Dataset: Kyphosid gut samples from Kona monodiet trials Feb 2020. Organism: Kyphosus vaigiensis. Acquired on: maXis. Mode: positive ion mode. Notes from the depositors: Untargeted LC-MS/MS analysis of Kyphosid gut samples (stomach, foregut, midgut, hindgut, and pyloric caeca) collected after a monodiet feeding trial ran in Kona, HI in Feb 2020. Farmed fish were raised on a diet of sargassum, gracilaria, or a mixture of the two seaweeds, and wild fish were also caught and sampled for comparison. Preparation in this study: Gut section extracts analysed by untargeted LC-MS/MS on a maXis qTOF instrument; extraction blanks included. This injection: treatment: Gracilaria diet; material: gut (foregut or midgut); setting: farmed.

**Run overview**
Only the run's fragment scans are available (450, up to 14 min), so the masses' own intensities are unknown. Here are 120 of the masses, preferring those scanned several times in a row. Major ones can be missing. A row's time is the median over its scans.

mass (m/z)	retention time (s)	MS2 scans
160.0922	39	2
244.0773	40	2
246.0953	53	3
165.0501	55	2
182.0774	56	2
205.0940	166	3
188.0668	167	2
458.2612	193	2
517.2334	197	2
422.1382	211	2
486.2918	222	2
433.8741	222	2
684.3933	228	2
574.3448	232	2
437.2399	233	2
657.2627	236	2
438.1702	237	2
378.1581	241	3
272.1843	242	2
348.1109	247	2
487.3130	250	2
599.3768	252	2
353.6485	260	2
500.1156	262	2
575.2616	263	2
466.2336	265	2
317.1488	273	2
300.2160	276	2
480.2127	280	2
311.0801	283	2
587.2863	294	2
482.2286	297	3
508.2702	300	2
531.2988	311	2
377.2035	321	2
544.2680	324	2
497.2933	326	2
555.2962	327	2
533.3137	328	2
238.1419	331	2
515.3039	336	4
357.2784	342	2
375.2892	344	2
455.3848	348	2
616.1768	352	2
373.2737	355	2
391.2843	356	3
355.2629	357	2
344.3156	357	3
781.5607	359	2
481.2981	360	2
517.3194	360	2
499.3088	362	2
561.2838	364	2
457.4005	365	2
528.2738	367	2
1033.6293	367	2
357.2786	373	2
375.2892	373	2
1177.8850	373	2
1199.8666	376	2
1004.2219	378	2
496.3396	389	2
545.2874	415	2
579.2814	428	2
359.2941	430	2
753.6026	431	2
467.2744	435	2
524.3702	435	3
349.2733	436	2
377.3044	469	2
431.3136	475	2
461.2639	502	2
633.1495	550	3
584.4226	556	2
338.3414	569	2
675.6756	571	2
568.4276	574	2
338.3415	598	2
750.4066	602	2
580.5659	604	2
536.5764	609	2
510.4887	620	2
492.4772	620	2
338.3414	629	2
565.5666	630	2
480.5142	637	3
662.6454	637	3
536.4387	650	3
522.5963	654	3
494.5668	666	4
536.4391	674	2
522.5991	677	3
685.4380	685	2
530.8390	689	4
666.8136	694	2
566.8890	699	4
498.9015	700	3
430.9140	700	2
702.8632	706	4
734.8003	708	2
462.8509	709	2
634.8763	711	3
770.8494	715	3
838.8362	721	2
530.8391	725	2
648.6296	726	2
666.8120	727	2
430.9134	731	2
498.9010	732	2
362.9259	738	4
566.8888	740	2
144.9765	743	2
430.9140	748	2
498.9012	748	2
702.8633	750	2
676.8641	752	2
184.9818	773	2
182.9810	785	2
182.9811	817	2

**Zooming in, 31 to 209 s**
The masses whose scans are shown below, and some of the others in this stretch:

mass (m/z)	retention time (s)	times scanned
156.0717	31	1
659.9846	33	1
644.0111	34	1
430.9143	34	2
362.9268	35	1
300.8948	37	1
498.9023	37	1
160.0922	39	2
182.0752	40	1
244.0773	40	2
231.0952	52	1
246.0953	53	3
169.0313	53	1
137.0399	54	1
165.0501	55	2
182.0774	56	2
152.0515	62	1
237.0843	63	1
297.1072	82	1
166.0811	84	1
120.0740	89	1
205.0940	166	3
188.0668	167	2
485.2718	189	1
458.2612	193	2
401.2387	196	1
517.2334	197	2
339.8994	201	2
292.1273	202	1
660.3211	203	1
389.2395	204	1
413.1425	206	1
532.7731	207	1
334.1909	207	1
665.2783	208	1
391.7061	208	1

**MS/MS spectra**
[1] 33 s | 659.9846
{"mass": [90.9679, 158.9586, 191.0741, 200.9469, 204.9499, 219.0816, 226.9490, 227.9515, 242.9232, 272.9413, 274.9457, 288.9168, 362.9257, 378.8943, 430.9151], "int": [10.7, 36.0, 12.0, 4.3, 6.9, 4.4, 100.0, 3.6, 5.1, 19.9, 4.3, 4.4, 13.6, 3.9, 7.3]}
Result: Likely inorganic or metal-containing ion.

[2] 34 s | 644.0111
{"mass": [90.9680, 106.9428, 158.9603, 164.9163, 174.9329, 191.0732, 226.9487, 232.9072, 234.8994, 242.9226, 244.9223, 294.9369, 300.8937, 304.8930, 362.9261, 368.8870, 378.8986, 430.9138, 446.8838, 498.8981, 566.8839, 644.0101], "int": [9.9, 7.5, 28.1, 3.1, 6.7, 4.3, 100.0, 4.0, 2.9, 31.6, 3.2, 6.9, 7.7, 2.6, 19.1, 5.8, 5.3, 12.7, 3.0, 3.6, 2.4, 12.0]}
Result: Likely inorganic or metal-containing ion.

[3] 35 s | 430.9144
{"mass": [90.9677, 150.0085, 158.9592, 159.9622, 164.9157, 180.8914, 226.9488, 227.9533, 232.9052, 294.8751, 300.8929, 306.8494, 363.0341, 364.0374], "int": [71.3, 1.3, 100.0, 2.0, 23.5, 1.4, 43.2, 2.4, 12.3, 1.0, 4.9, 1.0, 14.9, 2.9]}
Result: Likely salt cluster ion.

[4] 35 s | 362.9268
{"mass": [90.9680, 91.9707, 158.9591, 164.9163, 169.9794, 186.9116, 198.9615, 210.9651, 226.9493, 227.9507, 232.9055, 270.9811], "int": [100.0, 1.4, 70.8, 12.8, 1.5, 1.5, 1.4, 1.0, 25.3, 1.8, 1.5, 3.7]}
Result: Likely salt cluster ion.

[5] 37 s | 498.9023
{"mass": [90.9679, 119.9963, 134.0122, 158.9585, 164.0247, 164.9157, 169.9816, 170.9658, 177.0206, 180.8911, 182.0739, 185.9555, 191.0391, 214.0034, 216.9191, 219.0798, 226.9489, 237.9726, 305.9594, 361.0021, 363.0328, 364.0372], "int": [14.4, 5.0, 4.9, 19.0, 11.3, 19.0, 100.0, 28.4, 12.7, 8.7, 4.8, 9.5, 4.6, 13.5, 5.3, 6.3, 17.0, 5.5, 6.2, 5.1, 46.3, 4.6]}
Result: Likely salt cluster ion.

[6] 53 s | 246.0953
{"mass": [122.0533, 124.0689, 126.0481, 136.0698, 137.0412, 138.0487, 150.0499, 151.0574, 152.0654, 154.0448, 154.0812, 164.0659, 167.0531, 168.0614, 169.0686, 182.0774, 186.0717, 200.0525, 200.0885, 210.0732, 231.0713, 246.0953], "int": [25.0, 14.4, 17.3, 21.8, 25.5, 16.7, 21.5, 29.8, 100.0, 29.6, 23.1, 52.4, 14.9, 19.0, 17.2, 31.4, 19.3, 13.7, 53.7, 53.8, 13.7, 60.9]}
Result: Mass differences fit 2 H2O to 210.0732, C2H6O to 200.0525. No formula scored well. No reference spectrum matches.

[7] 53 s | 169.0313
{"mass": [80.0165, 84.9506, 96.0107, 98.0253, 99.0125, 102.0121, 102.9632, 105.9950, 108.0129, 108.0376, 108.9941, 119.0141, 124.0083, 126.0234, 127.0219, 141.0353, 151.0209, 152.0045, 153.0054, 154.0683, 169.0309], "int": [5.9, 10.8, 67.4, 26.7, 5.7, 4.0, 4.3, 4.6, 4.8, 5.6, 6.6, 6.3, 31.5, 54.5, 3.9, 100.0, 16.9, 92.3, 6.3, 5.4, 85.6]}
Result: Mass differences fit NH3 to 152.0045, H2O to 151.0209. No formula scored well. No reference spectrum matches.

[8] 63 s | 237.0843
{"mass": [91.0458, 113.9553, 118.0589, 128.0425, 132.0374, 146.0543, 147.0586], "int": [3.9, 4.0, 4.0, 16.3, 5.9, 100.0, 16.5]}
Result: Candidate ion formulas, none certain: C9H12F3N2O2+, score 0.08. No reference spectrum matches.

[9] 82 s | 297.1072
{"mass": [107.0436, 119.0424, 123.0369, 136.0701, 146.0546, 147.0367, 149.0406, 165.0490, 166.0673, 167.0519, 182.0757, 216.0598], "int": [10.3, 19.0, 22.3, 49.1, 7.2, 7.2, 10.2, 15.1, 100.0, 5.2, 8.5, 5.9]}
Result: Ion formula probably C13H17N2O6+. A better scan would help confirm this. Much of the strong signal is not assigned to this ion.

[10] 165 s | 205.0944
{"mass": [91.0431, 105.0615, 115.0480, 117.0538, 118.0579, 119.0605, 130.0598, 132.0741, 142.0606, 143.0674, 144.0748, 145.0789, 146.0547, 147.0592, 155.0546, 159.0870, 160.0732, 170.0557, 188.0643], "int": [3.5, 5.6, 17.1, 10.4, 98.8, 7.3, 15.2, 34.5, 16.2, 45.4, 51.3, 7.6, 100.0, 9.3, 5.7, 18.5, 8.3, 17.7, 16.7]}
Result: By mass alone: 142.0606 C5H8N3O2+. No formula scored well. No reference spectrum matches.

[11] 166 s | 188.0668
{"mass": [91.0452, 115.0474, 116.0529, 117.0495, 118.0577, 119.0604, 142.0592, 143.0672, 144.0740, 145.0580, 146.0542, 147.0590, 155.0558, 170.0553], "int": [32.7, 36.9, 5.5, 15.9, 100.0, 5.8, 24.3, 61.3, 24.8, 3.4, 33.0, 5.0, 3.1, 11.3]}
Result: Ion formula probably C6H10N3O4+. Possibly formed in the source. Much of the strong signal is not assigned to this ion.

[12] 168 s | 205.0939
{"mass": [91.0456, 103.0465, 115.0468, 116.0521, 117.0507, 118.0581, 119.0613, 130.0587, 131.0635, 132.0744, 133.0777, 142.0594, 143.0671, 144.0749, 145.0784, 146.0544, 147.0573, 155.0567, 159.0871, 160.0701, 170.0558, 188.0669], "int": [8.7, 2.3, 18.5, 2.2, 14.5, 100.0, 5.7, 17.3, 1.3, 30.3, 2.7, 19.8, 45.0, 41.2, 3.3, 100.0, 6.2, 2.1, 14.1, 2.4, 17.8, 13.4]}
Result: Mass differences fit NH3 to 188.0669, H2O + NH3 to 170.0558. No formula scored well. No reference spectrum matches.

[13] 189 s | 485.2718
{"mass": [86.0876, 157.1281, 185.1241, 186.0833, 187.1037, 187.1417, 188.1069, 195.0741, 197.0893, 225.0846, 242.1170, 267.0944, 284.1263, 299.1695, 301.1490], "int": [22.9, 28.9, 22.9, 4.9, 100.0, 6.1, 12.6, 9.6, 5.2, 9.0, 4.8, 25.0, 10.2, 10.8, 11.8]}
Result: The ion is C21H37N6O7+. A better scan would help confirm this.

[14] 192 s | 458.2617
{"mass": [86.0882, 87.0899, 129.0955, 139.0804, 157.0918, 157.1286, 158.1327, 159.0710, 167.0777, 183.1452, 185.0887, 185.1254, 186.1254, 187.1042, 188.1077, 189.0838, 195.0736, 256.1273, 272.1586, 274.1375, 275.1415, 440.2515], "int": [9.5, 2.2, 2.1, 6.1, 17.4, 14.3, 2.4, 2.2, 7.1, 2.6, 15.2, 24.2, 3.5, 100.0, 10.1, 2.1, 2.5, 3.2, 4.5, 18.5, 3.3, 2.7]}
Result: The ion is C20H36N5O7+. A better scan would help confirm this.

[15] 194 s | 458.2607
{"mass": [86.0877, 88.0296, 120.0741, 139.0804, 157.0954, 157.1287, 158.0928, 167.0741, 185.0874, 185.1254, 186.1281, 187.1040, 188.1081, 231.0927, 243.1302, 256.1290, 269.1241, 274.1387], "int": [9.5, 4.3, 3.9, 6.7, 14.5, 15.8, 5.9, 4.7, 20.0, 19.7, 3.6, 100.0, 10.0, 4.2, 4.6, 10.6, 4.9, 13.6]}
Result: The ion is C20H36N5O7+. A better scan would help confirm this.

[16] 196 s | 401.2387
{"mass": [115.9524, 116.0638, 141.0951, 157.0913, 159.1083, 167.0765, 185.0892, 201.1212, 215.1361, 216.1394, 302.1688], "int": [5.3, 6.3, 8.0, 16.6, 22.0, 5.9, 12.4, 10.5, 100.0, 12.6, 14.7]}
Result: Ion formula probably C18H33N4O6+. A better scan would help confirm this. Much of the strong signal is not assigned to this ion.

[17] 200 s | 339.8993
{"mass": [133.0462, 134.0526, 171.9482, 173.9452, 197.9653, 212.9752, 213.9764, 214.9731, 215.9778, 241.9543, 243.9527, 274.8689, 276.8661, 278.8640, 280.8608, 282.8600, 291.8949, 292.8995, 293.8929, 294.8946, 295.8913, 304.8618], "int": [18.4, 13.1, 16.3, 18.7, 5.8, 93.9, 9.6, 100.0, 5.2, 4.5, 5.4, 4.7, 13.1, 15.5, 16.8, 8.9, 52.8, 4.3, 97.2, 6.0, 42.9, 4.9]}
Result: Likely inorganic or metal-containing ion.

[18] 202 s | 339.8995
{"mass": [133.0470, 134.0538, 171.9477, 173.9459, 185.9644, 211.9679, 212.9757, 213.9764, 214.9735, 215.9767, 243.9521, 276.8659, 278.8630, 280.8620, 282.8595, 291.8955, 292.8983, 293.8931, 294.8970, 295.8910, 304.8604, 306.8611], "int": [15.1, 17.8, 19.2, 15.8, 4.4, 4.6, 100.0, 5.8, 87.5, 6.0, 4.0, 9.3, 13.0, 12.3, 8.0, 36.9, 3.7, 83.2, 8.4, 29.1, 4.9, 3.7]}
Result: Likely inorganic or metal-containing ion.

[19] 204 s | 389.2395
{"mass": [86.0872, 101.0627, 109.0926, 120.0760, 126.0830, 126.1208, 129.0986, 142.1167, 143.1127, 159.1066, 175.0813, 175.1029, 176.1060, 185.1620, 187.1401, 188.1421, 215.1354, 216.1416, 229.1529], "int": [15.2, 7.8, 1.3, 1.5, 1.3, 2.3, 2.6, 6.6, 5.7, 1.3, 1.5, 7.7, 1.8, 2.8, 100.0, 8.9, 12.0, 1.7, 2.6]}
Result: The ion is C17H33N4O6+. A better scan would help confirm this. Much of the strong signal is not assigned to this ion.

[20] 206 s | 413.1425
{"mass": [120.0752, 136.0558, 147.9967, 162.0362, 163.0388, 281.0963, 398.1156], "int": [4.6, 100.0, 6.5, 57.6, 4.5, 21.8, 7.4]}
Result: Ion formula probably C15H21N6O8+. A better scan would help confirm this. Much of the strong signal is not assigned to this ion.

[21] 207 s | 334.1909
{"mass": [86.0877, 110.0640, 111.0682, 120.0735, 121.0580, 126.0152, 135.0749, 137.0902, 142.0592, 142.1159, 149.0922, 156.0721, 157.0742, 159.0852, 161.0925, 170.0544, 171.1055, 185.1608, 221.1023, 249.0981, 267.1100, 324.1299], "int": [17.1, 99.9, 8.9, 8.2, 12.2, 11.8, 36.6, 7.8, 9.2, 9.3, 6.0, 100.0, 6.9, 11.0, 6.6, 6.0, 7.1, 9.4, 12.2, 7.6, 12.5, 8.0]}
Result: By mass alone: 161.0925 C6H13N2O3+, 149.0922 C5H13N2O3+. No formula scored well. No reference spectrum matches.

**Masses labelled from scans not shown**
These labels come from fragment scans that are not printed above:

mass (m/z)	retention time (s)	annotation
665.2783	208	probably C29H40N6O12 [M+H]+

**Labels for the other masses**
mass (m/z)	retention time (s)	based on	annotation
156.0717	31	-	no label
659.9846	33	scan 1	probably an inorganic or metal-containing ion
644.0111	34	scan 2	probably an inorganic or metal-containing ion
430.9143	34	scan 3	probably a salt cluster ion
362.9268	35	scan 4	probably a salt cluster ion
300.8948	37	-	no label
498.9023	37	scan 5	probably a salt cluster ion
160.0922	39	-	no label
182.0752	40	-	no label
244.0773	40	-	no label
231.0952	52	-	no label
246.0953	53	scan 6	no label
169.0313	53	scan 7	no label
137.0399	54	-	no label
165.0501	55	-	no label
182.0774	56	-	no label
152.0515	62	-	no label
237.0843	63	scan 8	no label
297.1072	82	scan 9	tentatively C13H17N2O6+ (the spectrum may be mixed)
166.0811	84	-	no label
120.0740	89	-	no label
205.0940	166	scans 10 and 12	no label
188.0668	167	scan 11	tentatively C6H10N3O4+ (the spectrum may be mixed)
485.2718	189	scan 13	probably C21H37N6O7+
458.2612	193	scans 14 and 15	probably C20H36N5O7+
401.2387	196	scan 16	tentatively C18H33N4O6+ (the spectrum may be mixed)
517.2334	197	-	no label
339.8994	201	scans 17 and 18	probably an inorganic or metal-containing ion
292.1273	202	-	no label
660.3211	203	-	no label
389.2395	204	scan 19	probably C17H33N4O6+ (the spectrum may be mixed)
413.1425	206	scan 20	tentatively C15H21N6O8+ (the spectrum may be mixed)
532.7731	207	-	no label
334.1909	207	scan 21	no label
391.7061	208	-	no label